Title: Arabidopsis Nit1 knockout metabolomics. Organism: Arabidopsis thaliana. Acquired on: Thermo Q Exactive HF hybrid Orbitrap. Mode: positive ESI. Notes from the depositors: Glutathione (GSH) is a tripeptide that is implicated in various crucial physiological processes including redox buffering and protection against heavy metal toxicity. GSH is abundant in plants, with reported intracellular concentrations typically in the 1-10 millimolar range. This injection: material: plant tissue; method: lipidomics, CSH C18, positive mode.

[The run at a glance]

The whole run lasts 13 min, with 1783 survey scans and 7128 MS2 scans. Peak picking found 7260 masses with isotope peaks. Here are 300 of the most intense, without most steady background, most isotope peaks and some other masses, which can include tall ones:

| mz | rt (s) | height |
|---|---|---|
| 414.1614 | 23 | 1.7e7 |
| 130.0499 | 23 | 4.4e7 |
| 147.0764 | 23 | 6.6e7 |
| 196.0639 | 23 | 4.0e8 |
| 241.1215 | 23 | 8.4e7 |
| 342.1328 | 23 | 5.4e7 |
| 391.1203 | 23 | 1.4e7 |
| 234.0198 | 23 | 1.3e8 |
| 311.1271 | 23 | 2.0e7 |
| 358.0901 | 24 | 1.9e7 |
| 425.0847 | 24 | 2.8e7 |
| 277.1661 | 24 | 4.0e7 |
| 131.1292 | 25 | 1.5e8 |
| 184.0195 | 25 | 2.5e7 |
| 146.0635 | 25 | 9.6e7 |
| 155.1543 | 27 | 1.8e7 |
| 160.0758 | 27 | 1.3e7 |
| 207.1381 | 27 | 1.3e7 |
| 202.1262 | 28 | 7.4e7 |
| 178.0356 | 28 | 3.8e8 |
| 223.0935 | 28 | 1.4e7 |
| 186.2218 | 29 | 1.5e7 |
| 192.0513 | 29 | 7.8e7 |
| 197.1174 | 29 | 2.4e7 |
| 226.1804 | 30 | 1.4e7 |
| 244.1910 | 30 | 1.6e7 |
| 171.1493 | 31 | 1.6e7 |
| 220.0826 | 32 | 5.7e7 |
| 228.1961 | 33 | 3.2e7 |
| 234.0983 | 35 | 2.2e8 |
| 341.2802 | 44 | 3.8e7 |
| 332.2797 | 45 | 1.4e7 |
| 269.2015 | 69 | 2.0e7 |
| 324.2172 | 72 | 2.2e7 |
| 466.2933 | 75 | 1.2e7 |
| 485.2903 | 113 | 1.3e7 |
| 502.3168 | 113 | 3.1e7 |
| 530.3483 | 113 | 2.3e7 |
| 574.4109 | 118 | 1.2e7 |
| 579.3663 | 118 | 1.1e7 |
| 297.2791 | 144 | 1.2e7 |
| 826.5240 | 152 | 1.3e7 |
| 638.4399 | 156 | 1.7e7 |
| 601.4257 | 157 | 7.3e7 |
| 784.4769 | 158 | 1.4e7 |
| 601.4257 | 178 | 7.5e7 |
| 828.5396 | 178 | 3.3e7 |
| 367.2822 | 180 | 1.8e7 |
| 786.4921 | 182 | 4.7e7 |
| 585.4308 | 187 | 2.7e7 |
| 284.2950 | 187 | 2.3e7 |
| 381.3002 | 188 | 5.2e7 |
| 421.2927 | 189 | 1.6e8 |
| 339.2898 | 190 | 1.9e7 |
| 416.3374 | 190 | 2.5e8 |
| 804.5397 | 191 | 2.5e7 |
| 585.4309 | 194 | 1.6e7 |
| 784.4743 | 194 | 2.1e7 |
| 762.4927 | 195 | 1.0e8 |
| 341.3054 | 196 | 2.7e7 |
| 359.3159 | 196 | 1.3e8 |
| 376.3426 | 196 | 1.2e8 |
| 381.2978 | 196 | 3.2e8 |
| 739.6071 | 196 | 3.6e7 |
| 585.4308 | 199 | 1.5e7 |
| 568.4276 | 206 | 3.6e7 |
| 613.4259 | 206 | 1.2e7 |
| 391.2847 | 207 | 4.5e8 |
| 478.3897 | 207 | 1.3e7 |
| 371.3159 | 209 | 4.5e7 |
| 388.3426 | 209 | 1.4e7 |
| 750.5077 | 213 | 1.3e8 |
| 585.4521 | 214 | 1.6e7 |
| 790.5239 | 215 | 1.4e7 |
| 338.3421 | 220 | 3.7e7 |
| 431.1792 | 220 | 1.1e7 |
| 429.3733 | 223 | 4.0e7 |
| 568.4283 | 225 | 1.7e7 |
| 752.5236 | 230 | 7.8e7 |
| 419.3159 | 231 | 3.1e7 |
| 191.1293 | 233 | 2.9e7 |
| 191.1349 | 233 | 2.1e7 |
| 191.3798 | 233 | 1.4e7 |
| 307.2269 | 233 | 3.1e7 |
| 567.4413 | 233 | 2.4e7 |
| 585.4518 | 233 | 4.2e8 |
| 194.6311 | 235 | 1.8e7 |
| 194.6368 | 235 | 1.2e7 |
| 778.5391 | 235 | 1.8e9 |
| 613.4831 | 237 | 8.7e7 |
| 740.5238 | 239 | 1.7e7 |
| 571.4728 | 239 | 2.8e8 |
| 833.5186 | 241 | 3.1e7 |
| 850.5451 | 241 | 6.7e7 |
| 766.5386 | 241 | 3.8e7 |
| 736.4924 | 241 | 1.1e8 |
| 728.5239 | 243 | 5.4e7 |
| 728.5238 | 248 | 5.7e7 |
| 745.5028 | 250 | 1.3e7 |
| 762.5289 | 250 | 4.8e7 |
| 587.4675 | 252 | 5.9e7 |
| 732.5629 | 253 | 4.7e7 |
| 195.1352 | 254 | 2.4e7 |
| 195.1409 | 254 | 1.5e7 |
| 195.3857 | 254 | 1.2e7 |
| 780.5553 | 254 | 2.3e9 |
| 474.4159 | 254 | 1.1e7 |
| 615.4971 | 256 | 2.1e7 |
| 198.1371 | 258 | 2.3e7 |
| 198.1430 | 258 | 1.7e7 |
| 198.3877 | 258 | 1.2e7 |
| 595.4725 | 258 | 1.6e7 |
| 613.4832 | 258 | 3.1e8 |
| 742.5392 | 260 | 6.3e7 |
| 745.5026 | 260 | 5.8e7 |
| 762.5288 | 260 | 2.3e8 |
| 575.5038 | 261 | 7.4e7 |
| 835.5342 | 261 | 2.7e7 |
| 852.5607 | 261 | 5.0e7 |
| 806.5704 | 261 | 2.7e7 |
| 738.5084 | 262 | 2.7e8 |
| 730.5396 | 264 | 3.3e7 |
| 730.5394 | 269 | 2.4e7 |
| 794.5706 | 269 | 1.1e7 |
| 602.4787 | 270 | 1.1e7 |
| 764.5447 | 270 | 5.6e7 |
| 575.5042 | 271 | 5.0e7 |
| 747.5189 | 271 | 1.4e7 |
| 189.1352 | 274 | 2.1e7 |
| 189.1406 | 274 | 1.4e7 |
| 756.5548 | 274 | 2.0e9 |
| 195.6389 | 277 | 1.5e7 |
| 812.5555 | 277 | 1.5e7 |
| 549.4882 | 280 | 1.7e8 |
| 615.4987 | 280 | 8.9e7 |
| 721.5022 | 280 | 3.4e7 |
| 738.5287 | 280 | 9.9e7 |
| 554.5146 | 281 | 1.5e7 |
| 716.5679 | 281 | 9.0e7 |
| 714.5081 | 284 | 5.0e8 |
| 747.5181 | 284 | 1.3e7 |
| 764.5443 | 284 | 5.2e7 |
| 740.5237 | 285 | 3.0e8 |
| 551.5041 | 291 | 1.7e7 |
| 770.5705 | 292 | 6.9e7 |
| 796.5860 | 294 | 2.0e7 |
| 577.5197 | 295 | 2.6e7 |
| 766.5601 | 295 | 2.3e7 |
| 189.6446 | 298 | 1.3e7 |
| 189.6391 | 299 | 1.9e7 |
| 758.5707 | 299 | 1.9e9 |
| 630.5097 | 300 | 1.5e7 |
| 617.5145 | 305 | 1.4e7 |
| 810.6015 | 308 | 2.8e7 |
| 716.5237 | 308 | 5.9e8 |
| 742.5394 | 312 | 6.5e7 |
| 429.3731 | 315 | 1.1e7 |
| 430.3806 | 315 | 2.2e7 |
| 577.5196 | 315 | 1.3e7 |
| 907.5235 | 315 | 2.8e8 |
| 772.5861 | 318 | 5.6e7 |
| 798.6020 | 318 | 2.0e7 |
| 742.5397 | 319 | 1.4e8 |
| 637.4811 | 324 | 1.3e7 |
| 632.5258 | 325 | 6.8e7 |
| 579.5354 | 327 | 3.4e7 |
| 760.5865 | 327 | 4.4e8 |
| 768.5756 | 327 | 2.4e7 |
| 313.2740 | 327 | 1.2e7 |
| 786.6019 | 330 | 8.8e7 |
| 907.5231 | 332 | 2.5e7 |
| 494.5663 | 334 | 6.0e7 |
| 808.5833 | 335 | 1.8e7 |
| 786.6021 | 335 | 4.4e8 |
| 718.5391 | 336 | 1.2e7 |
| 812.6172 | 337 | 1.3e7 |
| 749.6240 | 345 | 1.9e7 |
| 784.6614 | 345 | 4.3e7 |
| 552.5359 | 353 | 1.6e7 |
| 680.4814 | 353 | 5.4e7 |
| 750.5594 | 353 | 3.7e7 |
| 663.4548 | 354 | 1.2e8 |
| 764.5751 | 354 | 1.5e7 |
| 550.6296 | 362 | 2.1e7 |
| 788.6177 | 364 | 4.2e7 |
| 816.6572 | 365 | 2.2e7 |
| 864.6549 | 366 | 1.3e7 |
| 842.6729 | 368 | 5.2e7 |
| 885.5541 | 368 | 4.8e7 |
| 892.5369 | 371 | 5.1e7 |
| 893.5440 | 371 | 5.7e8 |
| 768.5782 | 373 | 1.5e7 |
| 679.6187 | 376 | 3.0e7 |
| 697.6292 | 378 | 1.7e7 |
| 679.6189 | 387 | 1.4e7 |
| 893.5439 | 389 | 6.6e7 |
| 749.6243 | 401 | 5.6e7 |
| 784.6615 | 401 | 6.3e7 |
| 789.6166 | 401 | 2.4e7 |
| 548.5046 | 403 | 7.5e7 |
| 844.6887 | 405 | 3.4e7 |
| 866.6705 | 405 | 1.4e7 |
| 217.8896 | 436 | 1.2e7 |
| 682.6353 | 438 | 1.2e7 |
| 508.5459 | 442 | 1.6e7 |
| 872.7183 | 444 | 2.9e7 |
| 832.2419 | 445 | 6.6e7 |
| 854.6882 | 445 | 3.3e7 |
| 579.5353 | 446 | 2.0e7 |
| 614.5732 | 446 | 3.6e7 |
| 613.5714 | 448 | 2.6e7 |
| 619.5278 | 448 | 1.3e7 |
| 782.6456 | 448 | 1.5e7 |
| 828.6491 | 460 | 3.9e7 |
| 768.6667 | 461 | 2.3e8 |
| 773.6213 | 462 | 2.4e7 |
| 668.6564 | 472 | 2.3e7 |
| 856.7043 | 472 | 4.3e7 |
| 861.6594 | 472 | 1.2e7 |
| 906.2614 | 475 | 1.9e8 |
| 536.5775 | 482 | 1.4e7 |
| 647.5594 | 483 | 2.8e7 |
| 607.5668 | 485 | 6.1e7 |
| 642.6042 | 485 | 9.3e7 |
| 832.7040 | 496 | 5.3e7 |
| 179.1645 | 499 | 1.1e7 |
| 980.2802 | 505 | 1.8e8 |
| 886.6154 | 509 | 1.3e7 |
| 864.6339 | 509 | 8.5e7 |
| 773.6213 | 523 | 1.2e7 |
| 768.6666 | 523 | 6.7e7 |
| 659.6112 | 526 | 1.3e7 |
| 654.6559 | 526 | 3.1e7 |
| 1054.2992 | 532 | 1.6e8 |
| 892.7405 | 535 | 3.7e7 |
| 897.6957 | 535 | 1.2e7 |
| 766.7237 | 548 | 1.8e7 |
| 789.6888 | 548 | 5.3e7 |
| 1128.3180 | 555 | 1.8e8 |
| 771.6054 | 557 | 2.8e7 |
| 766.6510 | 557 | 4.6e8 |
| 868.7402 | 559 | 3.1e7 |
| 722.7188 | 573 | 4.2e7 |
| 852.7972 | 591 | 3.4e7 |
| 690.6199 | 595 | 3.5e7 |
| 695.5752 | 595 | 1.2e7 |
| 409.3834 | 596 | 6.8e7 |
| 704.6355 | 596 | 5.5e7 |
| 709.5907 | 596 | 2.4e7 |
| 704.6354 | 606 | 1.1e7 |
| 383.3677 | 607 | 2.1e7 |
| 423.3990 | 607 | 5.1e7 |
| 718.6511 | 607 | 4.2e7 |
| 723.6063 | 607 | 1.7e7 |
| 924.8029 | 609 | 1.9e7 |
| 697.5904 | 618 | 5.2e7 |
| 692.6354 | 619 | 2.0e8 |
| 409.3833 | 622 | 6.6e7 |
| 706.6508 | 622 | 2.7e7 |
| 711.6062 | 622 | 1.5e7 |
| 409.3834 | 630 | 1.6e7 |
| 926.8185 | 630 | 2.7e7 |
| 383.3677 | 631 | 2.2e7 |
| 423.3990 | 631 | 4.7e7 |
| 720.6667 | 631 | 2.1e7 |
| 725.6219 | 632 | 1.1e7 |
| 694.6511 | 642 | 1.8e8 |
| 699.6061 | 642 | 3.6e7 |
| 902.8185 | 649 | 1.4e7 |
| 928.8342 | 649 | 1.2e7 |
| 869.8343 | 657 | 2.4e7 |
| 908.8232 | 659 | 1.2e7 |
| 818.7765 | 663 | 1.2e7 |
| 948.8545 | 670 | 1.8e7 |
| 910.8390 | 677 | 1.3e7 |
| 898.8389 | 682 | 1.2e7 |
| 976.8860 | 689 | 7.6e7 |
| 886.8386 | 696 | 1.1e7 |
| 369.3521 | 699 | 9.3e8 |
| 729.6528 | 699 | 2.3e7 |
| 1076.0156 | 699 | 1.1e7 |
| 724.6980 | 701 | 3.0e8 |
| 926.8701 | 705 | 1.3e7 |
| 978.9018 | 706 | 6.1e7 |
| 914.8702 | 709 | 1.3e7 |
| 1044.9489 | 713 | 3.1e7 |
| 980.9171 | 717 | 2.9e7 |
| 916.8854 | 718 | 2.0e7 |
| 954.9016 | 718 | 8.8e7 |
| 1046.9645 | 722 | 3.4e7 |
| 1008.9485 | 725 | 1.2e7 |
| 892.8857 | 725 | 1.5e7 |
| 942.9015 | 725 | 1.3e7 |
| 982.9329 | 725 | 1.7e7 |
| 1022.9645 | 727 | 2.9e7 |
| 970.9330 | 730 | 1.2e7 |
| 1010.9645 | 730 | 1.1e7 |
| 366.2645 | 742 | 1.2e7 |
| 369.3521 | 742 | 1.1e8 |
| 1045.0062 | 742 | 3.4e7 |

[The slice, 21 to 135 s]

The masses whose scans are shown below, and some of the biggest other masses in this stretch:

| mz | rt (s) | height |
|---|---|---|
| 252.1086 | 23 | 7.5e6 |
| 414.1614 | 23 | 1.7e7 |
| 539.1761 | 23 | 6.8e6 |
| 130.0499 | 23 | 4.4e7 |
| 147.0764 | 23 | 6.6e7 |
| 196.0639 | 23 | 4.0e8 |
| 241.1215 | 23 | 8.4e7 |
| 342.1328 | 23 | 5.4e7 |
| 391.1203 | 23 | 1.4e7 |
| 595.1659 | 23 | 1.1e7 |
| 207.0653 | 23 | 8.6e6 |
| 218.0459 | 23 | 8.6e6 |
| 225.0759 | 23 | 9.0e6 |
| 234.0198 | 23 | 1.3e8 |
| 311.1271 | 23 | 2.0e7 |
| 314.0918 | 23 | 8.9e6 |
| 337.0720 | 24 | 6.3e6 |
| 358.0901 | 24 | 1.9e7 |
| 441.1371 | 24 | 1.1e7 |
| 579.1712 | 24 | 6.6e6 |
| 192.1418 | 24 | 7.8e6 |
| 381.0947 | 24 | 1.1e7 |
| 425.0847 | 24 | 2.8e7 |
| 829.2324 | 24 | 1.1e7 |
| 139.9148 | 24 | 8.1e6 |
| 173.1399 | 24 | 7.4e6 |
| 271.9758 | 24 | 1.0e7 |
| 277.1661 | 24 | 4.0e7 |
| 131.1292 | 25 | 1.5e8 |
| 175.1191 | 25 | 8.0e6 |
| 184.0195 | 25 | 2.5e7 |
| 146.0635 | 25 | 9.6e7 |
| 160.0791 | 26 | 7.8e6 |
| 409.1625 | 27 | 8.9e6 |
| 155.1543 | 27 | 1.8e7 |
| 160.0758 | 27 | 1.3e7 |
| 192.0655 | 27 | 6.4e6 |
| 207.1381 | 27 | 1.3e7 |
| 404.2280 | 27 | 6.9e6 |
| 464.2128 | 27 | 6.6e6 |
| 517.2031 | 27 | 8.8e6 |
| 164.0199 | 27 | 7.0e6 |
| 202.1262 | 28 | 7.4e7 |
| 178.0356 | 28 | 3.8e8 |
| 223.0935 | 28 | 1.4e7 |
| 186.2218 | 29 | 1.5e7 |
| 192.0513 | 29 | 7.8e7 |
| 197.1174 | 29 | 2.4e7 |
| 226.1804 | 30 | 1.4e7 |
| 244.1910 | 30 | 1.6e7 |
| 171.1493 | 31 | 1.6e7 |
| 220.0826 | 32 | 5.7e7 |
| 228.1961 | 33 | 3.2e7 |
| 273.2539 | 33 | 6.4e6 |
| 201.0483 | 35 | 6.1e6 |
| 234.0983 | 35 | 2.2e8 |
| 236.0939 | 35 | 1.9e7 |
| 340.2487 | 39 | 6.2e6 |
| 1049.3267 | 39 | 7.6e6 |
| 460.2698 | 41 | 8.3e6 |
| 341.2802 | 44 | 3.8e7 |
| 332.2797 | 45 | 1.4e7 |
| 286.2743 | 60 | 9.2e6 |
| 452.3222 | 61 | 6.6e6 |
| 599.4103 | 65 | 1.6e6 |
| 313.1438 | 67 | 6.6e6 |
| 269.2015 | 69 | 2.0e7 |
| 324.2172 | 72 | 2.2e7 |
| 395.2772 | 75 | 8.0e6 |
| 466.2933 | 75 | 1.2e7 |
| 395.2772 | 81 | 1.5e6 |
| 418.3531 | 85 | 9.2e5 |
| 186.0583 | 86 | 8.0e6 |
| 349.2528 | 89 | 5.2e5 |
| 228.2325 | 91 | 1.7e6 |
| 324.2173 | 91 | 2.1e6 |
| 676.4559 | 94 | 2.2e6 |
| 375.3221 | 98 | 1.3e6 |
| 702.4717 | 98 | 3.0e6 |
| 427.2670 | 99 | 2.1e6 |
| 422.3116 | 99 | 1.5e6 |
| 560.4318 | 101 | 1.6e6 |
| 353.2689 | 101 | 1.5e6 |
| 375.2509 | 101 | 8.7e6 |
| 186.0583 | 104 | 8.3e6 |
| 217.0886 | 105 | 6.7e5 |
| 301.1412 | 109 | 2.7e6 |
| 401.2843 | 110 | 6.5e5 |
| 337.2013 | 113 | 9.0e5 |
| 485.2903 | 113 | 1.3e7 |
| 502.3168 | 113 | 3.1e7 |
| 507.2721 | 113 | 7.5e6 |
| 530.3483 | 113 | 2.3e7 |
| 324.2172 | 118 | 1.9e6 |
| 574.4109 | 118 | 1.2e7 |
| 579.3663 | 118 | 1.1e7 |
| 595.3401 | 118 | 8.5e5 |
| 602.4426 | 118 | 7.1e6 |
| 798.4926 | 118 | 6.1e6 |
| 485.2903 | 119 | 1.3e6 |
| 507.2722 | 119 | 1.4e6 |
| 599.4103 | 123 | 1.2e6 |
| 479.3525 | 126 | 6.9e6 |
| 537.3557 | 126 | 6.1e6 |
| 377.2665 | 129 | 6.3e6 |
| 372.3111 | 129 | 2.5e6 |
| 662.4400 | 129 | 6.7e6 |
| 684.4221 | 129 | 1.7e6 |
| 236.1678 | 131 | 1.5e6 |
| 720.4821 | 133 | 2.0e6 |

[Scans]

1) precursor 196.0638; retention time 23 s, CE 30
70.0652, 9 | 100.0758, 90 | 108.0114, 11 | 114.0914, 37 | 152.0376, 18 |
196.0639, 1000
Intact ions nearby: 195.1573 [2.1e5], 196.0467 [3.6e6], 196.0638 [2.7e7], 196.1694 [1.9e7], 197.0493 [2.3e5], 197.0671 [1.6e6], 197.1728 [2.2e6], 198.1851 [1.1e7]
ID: MES, C6H13NO4S, [M+H]+, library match (level 2). SMILES O=S(=O)(O)CCN1CCOCC1.
Fragment ions:
- 70.0652: C4H8N+
- 100.0758: C5H10NO+ methylene-morpholinium
- 108.0114: C2H6NO2S+
- 114.0914: C6H12NO+ from *CCN1CCOCC1
- 152.0376: C4H10NO3S+
- 196.0639: C6H14NO4S+ precursor

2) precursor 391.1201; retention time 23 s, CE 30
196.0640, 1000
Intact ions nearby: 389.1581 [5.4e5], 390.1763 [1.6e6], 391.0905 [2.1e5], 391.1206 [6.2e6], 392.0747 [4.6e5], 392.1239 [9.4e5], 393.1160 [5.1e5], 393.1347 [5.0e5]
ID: Elutes with scan 1, and the two masses fit one molecule, C6H13NO4S, as [M+H]+ there and [2M+H]+ here. That would make the ion C12H27N2O8S2+.
Fragment ions:
- 196.0640: C6H14NO4S+

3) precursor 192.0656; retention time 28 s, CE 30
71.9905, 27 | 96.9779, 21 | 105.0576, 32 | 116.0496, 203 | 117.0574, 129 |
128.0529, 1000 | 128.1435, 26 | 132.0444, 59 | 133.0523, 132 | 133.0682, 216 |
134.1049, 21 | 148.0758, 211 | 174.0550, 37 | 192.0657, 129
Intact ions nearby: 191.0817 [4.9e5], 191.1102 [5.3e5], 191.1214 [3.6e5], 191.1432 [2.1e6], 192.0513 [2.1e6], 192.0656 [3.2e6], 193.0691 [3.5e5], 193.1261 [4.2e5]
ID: Likely formula C10H9NO3 ([M+H]+, ion C10H10NO3+). Much of the strong signal is not assigned to this ion.

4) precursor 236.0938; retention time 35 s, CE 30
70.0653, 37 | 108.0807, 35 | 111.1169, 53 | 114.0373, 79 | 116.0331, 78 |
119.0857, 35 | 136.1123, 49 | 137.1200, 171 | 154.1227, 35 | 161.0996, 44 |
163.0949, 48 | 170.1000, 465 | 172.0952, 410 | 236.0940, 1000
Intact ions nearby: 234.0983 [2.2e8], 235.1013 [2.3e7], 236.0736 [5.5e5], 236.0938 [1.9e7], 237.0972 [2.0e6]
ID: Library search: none. No formula scored well. Fragments with one fitting formula: 154.1227 C9H16NO+, 119.0857 C9H11+, 111.1169 C8H15+, 108.0807 C7H10N+, 70.0653 C4H8N+.

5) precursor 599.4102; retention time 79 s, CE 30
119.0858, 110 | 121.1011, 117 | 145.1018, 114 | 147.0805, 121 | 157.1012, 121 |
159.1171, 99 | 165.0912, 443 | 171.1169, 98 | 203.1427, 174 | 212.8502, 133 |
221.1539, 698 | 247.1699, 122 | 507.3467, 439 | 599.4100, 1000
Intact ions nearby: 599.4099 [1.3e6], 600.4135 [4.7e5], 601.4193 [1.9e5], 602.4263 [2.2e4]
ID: Best ion formula, uncertain: C40H55O4+. (p = 0.81).
Fragment ions:
- 119.0858: C9H11+
- 145.1018: C11H13+
- 147.0805: C10H11O+
- 157.1012: C12H13+
- 159.1171: C12H15+
- 165.0912: C10H13O2+
- 171.1169: C13H15+
- 203.1427: C14H19O+
- 221.1539: C14H21O2+
- 247.1699: C16H23O2+
- 507.3467: C33H47O4+
- 599.4100: C40H55O4+ precursor

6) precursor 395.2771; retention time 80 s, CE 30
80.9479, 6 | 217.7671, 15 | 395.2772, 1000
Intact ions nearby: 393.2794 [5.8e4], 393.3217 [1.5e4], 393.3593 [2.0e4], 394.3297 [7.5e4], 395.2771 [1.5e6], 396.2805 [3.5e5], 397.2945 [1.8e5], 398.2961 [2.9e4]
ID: Ion formula C21H40NaO5+; adduct and structure open. This ion alone may not settle the call.

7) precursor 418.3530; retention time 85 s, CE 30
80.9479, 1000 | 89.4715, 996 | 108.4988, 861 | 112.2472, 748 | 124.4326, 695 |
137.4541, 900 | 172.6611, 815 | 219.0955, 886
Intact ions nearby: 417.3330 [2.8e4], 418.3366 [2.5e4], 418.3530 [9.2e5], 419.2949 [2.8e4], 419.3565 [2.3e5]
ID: Best ion formula, uncertain: C23H48NO5+. A better scan would help confirm this. Much of the strong signal is not assigned to this ion.

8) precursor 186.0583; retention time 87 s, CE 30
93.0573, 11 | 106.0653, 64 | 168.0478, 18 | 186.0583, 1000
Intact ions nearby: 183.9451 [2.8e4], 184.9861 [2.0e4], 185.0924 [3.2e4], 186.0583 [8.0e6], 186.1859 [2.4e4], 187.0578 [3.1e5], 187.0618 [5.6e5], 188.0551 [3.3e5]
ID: Best ion formula, uncertain: C8H12NO2S+. The call may need more than this one scan. (p = 0.77).
Fragment ions:
- 93.0573: C6H7N+•
- 106.0653: C7H8N+
- 168.0478: C8H10NOS+
- 186.0583: C8H12NO2S+ precursor

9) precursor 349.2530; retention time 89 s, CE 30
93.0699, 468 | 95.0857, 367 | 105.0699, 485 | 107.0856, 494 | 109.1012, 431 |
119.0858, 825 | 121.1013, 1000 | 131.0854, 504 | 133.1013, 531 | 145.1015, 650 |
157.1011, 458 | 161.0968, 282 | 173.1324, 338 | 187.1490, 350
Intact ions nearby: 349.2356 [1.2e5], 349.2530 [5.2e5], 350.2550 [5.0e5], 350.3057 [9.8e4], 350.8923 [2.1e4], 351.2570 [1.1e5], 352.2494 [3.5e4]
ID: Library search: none. No formula scored well. Fragments with one fitting formula: 173.1324 C13H17+, 157.1011 C12H13+, 145.1015 C11H13+, 133.1013 C10H13+, 131.0854 C10H11+, 119.0858 C9H11+, 109.1012 C8H13+, 107.0856 C8H11+, 105.0699 C8H9+, 95.0857 C7H11+, 93.0699 C7H9+.

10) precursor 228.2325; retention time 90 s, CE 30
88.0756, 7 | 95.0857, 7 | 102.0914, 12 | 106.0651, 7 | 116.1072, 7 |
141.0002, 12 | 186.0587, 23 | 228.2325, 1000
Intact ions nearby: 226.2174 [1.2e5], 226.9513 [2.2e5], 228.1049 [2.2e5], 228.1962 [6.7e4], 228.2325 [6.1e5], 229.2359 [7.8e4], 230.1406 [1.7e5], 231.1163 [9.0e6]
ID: Likely formula C14H29NO ([M+H]+, ion C14H30NO+).

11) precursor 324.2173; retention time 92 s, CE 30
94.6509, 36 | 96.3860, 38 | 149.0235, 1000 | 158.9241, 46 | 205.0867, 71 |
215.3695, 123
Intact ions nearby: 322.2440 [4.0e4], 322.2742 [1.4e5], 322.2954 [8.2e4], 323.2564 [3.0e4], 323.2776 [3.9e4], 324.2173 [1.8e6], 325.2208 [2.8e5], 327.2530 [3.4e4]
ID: Ion formula C18H30NO4+; adduct and structure open. (p = 0.92).
Fragment ions:
- 149.0235: C8H5O3+

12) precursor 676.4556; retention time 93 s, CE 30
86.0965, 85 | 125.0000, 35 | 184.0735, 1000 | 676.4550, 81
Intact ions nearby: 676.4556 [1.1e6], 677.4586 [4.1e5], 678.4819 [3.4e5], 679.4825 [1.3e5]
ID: Best ion formula, uncertain: C35H67NO9P+.
Fragment ions:
- 86.0965: C5H12N+
- 184.0735: C5H15NO4P+
- 676.4550: C35H67NO9P+ precursor

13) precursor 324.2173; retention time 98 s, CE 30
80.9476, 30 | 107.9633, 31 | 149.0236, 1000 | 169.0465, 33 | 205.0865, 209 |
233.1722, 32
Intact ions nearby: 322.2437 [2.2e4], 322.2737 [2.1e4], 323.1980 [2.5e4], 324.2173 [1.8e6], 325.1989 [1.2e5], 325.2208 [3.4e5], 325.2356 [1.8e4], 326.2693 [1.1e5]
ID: Likely formula C18H26O4 ([M+NH4]+, ion C18H30NO4+). (p = 0.98).
Fragment ions:
- 149.0236: C8H5O3+
Candidates for C18H26O4 [M+NH4]+, with the chance of each:
- 0.12 1-O-butyl 2-O-hexyl benzene-1,2-dicarboxylate, CCCCCCOC(=O)c1ccccc1C(=O)OCCCC
- 0.88 something else

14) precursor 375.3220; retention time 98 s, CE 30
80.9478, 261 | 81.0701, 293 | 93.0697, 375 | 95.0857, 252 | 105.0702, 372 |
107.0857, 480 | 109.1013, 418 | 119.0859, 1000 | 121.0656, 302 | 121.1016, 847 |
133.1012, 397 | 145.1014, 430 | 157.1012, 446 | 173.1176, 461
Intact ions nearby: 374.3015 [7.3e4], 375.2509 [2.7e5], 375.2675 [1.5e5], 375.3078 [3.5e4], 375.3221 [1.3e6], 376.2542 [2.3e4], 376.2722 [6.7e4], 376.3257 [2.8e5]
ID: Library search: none. No formula scored well. Fragments with one fitting formula: 173.1176 C9H17O3+, 157.1012 C12H13+, 145.1014 C11H13+, 133.1012 C10H13+, 119.0859 C9H11+, 109.1013 C8H13+, 107.0857 C8H11+, 105.0702 C8H9+, 95.0857 C7H11+, 93.0697 C7H9+, 81.0701 C6H9+.

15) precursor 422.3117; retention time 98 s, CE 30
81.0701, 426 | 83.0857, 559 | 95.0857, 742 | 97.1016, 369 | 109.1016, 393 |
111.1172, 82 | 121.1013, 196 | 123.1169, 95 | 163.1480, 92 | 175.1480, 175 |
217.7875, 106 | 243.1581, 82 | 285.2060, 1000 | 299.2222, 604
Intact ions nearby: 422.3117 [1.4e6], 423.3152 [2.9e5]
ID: Best ion formula, uncertain: C21H44NO7+. This ion alone may not settle the call. (p = 0.62).
Fragment ions:
- 81.0701: C6H9+
- 83.0857: C6H11+
- 95.0857: C7H11+
- 97.1016: C7H13+
- 109.1016: C8H13+
- 111.1172: C8H15+
- 123.1169: C9H15+
- 163.1480: C12H19+
- 175.1480: C13H19+

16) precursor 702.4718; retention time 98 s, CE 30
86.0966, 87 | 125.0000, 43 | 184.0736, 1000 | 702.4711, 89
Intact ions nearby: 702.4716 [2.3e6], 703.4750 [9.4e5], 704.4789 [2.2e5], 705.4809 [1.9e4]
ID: Best ion formula, uncertain: C37H69NO9P+.
Fragment ions:
- 86.0966: C5H12N+
- 125.0000: C2H6O4P+
- 184.0736: C5H15NO4P+
- 702.4711: C37H69NO9P+ precursor

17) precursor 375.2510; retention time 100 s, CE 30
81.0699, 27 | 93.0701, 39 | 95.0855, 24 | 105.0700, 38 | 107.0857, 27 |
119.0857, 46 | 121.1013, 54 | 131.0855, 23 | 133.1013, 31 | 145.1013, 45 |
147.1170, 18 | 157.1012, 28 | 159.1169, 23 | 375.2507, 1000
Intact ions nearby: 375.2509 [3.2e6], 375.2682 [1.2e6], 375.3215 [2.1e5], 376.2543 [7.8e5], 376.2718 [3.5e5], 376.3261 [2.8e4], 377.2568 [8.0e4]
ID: Likely formula C21H36O4 ([M+Na]+, ion C21H36NaO4+). (p = 0.85).
Fragment ions:
- 81.0699: C6H9+
- 93.0701: C7H9+
- 95.0855: C7H11+
- 105.0700: C8H9+
- 107.0857: C8H11+
- 119.0857: C9H11+
- 131.0855: C10H11+
- 133.1013: C10H13+
- 145.1013: C11H13+
- 147.1170: C11H15+
- 157.1012: C12H13+
- 159.1169: C12H15+
- 375.2507: C21H36NaO4+ precursor

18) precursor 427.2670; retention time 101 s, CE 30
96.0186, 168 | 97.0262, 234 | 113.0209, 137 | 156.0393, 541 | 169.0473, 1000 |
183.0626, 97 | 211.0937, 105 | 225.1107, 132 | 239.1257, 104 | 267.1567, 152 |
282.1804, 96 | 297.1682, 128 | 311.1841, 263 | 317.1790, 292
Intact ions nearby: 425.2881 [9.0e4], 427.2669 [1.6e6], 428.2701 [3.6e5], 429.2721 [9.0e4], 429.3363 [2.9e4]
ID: Best ion formula, uncertain: C21H40NaO7+. (p = 0.55).
Fragment ions:
- 97.0262: C3H6NaO2+
- 113.0209: C3H6NaO3+
- 169.0473: C6H10NaO4+
- 183.0626: C7H12NaO4+
- 211.0937: C9H16NaO4+
- 225.1107: C10H18NaO4+
- 239.1257: C11H20NaO4+
- 267.1567: C13H24NaO4+
- 297.1682: C14H26NaO5+
- 311.1841: C15H28NaO5+

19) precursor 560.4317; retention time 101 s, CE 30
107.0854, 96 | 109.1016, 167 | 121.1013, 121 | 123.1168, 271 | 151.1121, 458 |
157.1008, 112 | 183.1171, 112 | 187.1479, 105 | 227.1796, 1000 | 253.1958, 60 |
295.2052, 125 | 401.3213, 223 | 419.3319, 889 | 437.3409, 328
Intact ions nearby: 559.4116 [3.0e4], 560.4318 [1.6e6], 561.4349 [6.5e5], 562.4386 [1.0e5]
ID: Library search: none. No formula scored well. Fragments with one fitting formula: 151.1121 C10H15O+, 123.1168 C9H15+, 109.1016 C8H13+, 107.0854 C8H11+.

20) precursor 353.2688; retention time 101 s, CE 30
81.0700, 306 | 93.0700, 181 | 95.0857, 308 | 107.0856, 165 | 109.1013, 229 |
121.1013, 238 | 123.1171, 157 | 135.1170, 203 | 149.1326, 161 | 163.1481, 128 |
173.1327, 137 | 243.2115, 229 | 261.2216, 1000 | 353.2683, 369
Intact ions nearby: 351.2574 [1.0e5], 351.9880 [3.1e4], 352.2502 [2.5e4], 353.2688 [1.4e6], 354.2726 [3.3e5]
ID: Elutes with scan 17, and together they fit one molecule, C21H36O4, as [M+Na]+ there and [M+H]+ here. A weak lead: MG 18:3, C21H36O4, [M+H]+. (p = 0.57).
Fragment ions:
- 81.0700: C6H9+
- 93.0700: C7H9+
- 95.0857: C7H11+
- 107.0856: C8H11+
- 109.1013: C8H13+
- 123.1171: C9H15+
- 135.1170: C10H15+
- 149.1326: C11H17+
- 163.1481: C12H19+
- 173.1327: C13H17+
- 243.2115: C18H27+
- 261.2216: C18H29O+
- 353.2683: C21H37O4+ precursor

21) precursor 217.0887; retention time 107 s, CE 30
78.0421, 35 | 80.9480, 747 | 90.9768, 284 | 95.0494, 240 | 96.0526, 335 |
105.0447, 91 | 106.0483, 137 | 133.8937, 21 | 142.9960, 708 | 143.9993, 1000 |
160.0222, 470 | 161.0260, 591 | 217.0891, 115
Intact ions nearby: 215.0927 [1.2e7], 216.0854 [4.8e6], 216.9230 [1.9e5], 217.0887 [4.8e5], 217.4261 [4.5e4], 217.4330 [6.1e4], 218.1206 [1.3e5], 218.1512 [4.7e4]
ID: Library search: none. No formula scored well. Precursor loses C4H8 to 161.0260. Fragments with one fitting formula: 95.0494 C6H7O+.

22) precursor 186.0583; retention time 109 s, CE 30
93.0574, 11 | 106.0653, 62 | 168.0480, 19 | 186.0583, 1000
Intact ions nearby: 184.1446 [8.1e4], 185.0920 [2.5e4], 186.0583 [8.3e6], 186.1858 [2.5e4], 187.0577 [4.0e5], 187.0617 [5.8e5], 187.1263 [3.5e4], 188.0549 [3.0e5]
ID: Best ion formula, uncertain: C8H12NO2S+. The call may need more than this one scan. (p = 0.73).
Fragment ions:
- 93.0574: C6H7N+•
- 106.0653: C7H8N+
- 168.0480: C8H10NOS+
- 186.0583: C8H12NO2S+ precursor

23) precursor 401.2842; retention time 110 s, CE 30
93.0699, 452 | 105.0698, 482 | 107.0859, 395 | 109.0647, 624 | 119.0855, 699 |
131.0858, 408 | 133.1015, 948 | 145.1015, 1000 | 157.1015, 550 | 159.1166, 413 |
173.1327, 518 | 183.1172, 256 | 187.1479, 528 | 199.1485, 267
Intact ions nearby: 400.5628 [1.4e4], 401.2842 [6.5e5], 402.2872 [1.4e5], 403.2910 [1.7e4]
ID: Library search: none. Formula candidates: C29H37O+ 0.89. If C29H37O+: fragment formulas: 199.1485 C15H19+, 187.1479 C14H19+, 183.1172 C14H15+, 173.1327 C13H17+, 159.1166 C12H15+, 157.1015 C12H13+, 145.1015 C11H13+, 133.1015 C10H13+, 131.0858 C10H11+, 119.0855 C9H11+, 109.0647 C7H9O+, 107.0859 C8H11+, 105.0698 C8H9+, 93.0699 C7H9+.

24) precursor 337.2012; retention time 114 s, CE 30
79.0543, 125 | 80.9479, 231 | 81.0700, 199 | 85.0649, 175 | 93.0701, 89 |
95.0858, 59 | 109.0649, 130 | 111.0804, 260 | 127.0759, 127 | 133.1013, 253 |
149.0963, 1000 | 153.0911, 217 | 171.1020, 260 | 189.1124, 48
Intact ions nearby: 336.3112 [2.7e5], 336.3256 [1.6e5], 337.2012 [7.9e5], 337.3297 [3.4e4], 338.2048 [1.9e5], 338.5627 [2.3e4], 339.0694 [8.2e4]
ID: Likely formula C19H28O5 ([M+H]+, ion C19H29O5+). (p = 0.89).
Fragment ions:
- 79.0543: C6H7+
- 81.0700: C6H9+
- 85.0649: C5H9O+
- 93.0701: C7H9+
- 95.0858: C7H11+
- 109.0649: C7H9O+
- 111.0804: C7H11O+
- 127.0759: C7H11O2+
- 133.1013: C10H13+
- 149.0963: C10H13O+
- 153.0911: C9H13O2+
- 171.1020: C9H15O3+
- 189.1124: C9H17O4+

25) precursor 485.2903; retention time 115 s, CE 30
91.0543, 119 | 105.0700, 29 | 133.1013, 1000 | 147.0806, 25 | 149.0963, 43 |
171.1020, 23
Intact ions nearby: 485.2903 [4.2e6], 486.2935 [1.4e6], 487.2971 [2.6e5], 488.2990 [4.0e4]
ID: [M+H]+ of C29H40O6; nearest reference CCCc1ccc(C2OC(C(O)CO)C3OC(c4ccc(CCC)cc4)OC(CCC)C3O2)cc1, or a close isomer.
Fragment ions:
- 91.0543: C7H7+
- 105.0700: C8H9+
- 133.1013: C10H13+
- 147.0806: C10H11O+
- 149.0963: C10H13O+

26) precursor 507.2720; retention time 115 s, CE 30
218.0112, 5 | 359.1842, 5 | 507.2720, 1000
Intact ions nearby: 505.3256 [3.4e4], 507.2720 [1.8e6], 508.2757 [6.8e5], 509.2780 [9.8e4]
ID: Comes out with scan 25, and together they fit one molecule, C29H40O6, as [M+H]+ there and [M+Na]+ here. The ion is then C29H40NaO6+.

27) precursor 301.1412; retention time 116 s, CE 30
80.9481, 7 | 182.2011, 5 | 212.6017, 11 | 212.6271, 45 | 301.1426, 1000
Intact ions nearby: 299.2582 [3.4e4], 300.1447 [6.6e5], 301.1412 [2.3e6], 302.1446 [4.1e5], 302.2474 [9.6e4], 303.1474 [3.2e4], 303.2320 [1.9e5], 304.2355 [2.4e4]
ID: Ion formula C16H22NaO4+; adduct and structure open. This ion alone may not settle the call.

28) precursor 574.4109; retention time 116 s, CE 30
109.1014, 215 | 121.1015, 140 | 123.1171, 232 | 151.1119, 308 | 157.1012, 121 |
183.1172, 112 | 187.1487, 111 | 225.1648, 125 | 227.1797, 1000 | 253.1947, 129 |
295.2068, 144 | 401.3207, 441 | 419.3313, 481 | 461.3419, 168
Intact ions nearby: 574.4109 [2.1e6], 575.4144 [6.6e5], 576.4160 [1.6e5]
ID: Likely formula C34H52O6 ([M+NH4]+, ion C34H56NO6+). (p = 0.90).
Fragment ions:
- 109.1014: C8H13+
- 123.1171: C9H15+
- 151.1119: C10H15O+
- 157.1012: C12H13+
- 183.1172: C14H15+
- 187.1487: C14H19+
- 225.1648: C17H21+
- 227.1797: C17H23+
- 253.1947: C19H25+
- 295.2068: C21H27O+
- 461.3419: C32H45O2+

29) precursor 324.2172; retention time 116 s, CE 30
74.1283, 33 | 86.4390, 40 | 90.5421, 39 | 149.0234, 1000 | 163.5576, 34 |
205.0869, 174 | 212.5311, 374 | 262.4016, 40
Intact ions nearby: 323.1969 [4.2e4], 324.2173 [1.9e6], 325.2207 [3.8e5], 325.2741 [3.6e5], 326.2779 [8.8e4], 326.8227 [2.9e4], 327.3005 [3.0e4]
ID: Likely formula C18H26O4 ([M+NH4]+, ion C18H30NO4+). (p = 0.98). Likely class: Benzene and substituted derivatives.
Fragment ions:
- 149.0234: C8H5O3+
Candidates for C18H26O4 [M+NH4]+, with the chance of each:
- 0.18 1-O-butyl 2-O-hexyl benzene-1,2-dicarboxylate, CCCCCCOC(=O)c1ccccc1C(=O)OCCCC
- 0.82 something else

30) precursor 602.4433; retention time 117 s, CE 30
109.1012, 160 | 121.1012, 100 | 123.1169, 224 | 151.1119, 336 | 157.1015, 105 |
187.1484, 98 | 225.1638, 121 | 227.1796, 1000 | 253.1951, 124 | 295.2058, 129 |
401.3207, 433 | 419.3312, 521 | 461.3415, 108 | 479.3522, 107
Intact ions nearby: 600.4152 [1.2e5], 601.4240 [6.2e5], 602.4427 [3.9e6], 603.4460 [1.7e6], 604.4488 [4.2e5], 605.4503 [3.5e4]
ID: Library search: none. No formula scored well. Fragments with one fitting formula: 157.1015 C12H13+, 151.1119 C10H15O+, 123.1169 C9H15+, 109.1012 C8H13+.

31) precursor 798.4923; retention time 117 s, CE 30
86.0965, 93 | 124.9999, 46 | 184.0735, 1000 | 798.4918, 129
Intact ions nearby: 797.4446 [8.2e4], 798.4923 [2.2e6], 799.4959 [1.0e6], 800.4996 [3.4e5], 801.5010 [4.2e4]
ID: Best ion formula, uncertain: C42H73NO11P+. (p = 0.70).
Fragment ions:
- 86.0965: C5H12N+
- 124.9999: C2H6O4P+
- 184.0735: C5H15NO4P+
- 798.4918: C42H73NO11P+ precursor

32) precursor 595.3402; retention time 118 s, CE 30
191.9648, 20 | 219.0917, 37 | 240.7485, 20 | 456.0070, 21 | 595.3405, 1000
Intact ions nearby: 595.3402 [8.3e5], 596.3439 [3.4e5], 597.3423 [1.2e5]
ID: Elutes with scan 28, and the two masses fit one molecule, C34H52O6, as [M+NH4]+ there and [M+K]+ here. So this ion is probably C34H52KO6+.

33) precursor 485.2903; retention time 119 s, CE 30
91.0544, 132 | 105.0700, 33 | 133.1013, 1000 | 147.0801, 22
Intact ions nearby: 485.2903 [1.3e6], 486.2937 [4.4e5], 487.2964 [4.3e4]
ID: C29H40O6, [M+H]+: C1(CCC)OC(c2ccc(CCC)cc2)OC2C(C(O)CO)OC(c3ccc(CCC)cc3)OC12 or an isomer (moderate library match).
Fragment ions:
- 91.0544: C7H7+
- 105.0700: C8H9+
- 133.1013: C10H13+
- 147.0801: C10H11O+

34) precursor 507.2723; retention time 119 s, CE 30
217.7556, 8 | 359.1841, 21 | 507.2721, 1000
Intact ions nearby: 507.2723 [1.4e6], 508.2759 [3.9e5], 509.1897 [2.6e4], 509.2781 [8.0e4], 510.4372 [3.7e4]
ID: Comes out with scan 33, and together they fit one molecule, C29H40O6, as [M+H]+ there and [M+Na]+ here. So this ion is probably C29H40NaO6+.
Fragment ions:
- 359.1841: C19H28NaO5+
- 507.2721: C29H40NaO6+ precursor

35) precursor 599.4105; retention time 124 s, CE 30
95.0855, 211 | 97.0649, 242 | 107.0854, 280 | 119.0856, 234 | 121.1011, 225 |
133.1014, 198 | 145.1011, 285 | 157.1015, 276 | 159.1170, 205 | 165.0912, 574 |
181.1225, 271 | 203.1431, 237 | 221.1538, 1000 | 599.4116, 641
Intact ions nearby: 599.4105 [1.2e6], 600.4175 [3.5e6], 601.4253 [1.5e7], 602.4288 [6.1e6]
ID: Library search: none. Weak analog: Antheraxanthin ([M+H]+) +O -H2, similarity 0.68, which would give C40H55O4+. No formula scored well. Fragments with one fitting formula: 165.0912 C10H13O2+, 159.1170 C12H15+, 157.1015 C12H13+, 145.1011 C11H13+, 133.1014 C10H13+, 119.0856 C9H11+, 107.0854 C8H11+, 97.0649 C6H9O+, 95.0855 C7H11+.

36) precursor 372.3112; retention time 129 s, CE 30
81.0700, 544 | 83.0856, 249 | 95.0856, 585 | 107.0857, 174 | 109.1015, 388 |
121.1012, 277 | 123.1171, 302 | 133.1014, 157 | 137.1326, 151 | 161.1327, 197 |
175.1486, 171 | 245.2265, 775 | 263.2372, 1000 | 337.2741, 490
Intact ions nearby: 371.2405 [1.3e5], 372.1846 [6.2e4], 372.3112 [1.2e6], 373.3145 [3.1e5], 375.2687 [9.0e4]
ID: [M+NH4]+ of MG 18:2, C21H38O4; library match, given at the level the spectrum supports.
Fragment ions:
- 81.0700: C6H9+
- 83.0856: C6H11+
- 95.0856: C7H11+
- 107.0857: C8H11+
- 109.1015: C8H13+
- 123.1171: C9H15+
- 133.1014: C10H13+
- 137.1326: C10H17+
- 161.1327: C12H17+
- 175.1486: C13H19+
- 245.2265: C18H29+
- 263.2372: C18H31O+
- 337.2741: C21H37O3+

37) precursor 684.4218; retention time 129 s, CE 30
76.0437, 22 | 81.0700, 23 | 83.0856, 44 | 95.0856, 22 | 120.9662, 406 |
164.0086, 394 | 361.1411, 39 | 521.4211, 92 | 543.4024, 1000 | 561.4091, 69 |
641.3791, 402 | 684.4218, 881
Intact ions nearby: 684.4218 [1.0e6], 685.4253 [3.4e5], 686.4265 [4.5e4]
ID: Best ion formula, uncertain: C34H64NNaO9P+.
Fragment ions:
- 83.0856: C6H11+
- 164.0086: C2H8NNaO4P+
- 521.4211: C32H57O5+
- 543.4024: C32H56NaO5+
- 641.3791: C32H59NaO9P+
- 684.4218: C34H64NNaO9P+ precursor

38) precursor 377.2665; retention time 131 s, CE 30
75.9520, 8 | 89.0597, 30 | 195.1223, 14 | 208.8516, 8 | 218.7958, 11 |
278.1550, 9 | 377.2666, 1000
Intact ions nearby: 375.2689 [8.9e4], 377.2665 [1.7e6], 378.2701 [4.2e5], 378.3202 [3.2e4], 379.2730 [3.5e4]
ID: Elutes with scan 36, and together they fit one molecule, C21H38O4, as [M+NH4]+ there and [M+Na]+ here. The ion is then C21H38NaO4+.

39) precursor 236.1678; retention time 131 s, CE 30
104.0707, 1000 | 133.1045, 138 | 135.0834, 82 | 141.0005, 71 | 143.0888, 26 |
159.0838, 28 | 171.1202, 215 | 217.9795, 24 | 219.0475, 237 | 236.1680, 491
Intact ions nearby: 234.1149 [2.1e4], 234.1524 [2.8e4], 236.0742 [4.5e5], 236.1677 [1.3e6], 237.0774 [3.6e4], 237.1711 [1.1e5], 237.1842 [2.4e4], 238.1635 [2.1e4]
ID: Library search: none. Formula candidates: C11H26NO2S+ 0.51. If C11H26NO2S+: fragment formulas: 171.1202 C10H19S+, 135.0834 C6H15OS+, 133.1045 C7H17S+, 104.0707 C4H10NO2+.

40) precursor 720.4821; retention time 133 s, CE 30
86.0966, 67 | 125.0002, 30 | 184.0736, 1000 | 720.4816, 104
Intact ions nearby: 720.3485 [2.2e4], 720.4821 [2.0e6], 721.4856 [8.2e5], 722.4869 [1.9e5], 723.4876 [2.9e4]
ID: Best ion formula, uncertain: C37H71NO10P+. (p = 0.75). Likely class: Glycerophospholipids.
Fragment ions:
- 86.0966: C5H12N+
- 184.0736: C5H15NO4P+
- 720.4816: C37H71NO10P+ precursor

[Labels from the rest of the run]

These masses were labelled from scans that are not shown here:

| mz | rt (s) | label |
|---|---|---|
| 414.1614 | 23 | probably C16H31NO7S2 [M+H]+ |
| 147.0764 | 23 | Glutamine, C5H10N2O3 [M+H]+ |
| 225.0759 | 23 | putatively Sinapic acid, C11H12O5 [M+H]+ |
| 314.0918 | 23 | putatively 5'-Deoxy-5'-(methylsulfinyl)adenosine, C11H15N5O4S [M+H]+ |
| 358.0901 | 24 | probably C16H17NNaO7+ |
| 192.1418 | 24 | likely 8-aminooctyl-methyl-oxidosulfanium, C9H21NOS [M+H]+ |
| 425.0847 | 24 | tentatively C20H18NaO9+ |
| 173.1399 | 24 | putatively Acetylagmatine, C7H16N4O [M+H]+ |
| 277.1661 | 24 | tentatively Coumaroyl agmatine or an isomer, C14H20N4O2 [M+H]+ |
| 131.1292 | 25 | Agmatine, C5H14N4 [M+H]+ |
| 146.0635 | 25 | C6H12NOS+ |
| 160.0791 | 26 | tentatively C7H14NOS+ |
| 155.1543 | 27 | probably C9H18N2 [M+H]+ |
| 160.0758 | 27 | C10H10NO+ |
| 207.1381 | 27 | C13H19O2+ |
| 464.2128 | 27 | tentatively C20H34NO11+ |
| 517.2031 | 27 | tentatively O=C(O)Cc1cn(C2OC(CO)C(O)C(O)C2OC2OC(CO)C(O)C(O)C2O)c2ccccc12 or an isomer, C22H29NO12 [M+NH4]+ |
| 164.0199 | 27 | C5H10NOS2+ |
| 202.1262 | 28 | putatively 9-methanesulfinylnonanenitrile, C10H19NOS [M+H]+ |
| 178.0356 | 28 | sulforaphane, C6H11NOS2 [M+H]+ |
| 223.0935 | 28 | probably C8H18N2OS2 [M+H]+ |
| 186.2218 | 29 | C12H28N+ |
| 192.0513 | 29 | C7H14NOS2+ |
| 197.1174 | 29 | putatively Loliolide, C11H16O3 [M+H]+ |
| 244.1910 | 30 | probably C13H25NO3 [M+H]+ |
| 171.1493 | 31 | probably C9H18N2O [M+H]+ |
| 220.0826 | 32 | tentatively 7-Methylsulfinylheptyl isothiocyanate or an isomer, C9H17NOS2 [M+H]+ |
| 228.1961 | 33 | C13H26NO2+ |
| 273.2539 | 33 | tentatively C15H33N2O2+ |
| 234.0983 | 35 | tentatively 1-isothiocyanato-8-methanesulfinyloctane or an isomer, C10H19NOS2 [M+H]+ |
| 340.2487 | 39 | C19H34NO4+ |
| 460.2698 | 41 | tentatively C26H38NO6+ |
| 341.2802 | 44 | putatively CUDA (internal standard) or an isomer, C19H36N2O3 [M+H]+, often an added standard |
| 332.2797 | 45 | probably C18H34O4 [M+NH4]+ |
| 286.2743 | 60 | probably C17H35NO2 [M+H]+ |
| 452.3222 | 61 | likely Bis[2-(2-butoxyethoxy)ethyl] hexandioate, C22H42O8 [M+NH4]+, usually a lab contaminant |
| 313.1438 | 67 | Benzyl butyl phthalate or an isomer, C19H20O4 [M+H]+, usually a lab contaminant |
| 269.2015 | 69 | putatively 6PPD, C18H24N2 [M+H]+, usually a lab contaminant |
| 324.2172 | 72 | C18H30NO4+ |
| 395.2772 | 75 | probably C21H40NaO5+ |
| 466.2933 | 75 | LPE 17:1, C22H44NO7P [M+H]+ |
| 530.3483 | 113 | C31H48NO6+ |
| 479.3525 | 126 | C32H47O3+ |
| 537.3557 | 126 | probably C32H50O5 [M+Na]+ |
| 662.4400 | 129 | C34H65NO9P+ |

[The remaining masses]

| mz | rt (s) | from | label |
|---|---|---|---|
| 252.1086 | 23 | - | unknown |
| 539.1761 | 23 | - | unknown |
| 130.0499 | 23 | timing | probably [M+H-NH3]+ of the molecule that gives 147.0764 (Glutamine) |
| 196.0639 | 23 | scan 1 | putatively MES, C6H13NO4S [M+H]+, usually a lab contaminant |
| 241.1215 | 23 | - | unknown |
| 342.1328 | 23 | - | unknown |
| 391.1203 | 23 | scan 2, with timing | probably [2M+H]+ of the molecule that gives 196.0639 (putatively MES), usually a lab contaminant |
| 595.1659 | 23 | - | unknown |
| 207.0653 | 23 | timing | probably [M+H-H2O]+ of the molecule that gives 225.0759 (putatively Sinapic acid) |
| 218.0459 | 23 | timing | probably [M+Na]+ of the molecule that gives 196.0639 (putatively MES), usually a lab contaminant |
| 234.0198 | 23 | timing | probably [M+K]+ of the molecule that gives 196.0639 (putatively MES), usually a lab contaminant |
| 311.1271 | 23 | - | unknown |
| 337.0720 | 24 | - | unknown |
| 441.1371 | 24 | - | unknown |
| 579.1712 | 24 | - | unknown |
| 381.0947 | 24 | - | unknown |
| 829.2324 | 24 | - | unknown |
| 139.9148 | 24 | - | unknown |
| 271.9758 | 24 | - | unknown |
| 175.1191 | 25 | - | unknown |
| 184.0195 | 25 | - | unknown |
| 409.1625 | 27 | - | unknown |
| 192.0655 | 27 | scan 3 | probably C10H9NO3 [M+H]+ (the spectrum may be mixed) |
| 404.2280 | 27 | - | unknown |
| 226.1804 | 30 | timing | probably [M+H-H2O]+ of the molecule that gives 244.1910 (C13H25NO3) |
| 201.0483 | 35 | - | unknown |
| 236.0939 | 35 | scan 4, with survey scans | probably an isotope peak of 234.0983 |
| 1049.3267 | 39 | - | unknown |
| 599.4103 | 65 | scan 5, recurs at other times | tentatively C40H55O4+ (perhaps background, or a peak's tail) |
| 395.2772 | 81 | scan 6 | probably C21H40NaO5+ |
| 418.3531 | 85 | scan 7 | tentatively C23H48NO5+ (the spectrum may be mixed) |
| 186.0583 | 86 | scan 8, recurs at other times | tentatively C8H12NO2S+ (perhaps background, or a peak's tail) |
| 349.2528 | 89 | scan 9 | unknown |
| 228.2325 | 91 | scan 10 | probably C14H29NO [M+H]+ |
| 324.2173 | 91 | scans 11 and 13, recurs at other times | probably C18H26O4 [M+NH4]+ (perhaps background, or a peak's tail) |
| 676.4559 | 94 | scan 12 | tentatively C35H67NO9P+ |
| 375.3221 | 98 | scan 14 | unknown |
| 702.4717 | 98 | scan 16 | tentatively C37H69NO9P+ |
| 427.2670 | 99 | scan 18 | tentatively C21H40NaO7+ |
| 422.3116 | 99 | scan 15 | tentatively C21H44NO7+ |
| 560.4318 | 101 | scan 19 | unknown |
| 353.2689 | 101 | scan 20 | tentatively MG 18:3, C21H36O4 [M+H]+ |
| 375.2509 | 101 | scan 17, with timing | probably [M+Na]+ of the molecule that gives 353.2689 (tentatively MG 18:3) |
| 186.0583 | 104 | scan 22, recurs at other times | tentatively C8H12NO2S+ (perhaps background, or a peak's tail) |
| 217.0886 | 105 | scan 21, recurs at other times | unknown (perhaps background, or a peak's tail) |
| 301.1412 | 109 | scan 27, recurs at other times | probably C16H22NaO4+ (perhaps background, or a peak's tail) |
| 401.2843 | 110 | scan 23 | unknown |
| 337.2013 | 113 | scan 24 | probably C19H28O5 [M+H]+ |
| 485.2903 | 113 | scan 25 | tentatively CCCc1ccc(C2OC(C(O)CO)C3OC(c4ccc(CCC)cc4)OC(CCC)C3O2)cc1 or an isomer, C29H40O6 [M+H]+ |
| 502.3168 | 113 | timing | probably [M+NH4]+ of the molecule that gives 485.2903 (C29H40O6) |
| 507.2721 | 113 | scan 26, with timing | probably [M+Na]+ of the molecule that gives 485.2903 (C29H40O6) |
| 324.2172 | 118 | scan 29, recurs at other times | probably C18H26O4 [M+NH4]+ (perhaps background, or a peak's tail) |
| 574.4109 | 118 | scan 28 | probably C34H52O6 [M+NH4]+ |
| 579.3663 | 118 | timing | probably [M+Na]+ of the molecule that gives 574.4109 (C34H52O6) |
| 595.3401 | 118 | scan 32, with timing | probably [M+K]+ of the molecule that gives 574.4109 (C34H52O6) |
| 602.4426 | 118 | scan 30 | unknown |
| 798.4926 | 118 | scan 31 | tentatively C42H73NO11P+ |
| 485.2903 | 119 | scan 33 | tentatively CCCc1ccc(C2OC(C(O)CO)C3OC(c4ccc(CCC)cc4)OC(CCC)C3O2)cc1 or an isomer, C29H40O6 [M+H]+ |
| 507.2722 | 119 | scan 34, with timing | probably [M+Na]+ of the molecule that gives 485.2903 (C29H40O6) |
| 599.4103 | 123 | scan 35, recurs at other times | unknown (perhaps background, or a peak's tail) |
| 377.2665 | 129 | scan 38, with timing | probably [M+Na]+ of the molecule that gives 372.3111 (putatively MG 18:2) |
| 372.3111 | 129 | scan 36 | putatively MG 18:2, C21H38O4 [M+NH4]+ |
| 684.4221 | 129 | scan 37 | tentatively C34H64NNaO9P+ |
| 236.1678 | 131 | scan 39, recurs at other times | unknown (perhaps background, or a peak's tail) |
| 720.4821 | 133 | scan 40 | tentatively C37H71NO10P+ |

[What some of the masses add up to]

- At 23 s, 4 masses probably come from one molecule, putatively MES (C6H13NO4S), usually a lab contaminant: 196.0639 [M+H]+, 218.0459 [M+Na]+, 234.0198 [M+K]+ and 391.1203 [2M+H]+.
- At 23 s, 2 masses probably come from one molecule, Glutamine (C5H10N2O3): 147.0764 [M+H]+ and 130.0499 [M+H-NH3]+.
- At 23 s, 2 masses probably come from one molecule, putatively Sinapic acid (C11H12O5): 225.0759 [M+H]+ and 207.0653 [M+H-H2O]+.
- At 30 s, 2 masses probably come from one molecule, C13H25NO3: 244.1910 [M+H]+ and 226.1804 [M+H-H2O]+.
- At 101 s, 2 masses probably come from one molecule, tentatively MG 18:3 (C21H36O4): 353.2689 [M+H]+ and 375.2509 [M+Na]+.
- At 113 s, 3 masses probably come from one molecule, tentatively CCCc1ccc(C2OC(C(O)CO)C3OC(c4ccc(CCC)cc4)OC(CCC)C3O2)cc1 or an isomer (C29H40O6): 485.2903 [M+H]+, 507.2721 [M+Na]+ and 502.3168 [M+NH4]+.
- At 118 s, 3 masses probably come from one molecule, C34H52O6: 574.4109 [M+NH4]+, 579.3663 [M+Na]+ and 595.3401 [M+K]+.
- At 119 s, 2 masses probably come from one molecule, tentatively CCCc1ccc(C2OC(C(O)CO)C3OC(c4ccc(CCC)cc4)OC(CCC)C3O2)cc1 or an isomer (C29H40O6): 485.2903 [M+H]+ and 507.2722 [M+Na]+.
- At 129 s, 2 masses probably come from one molecule, putatively MG 18:2 (C21H38O4): 372.3111 [M+NH4]+ and 377.2665 [M+Na]+.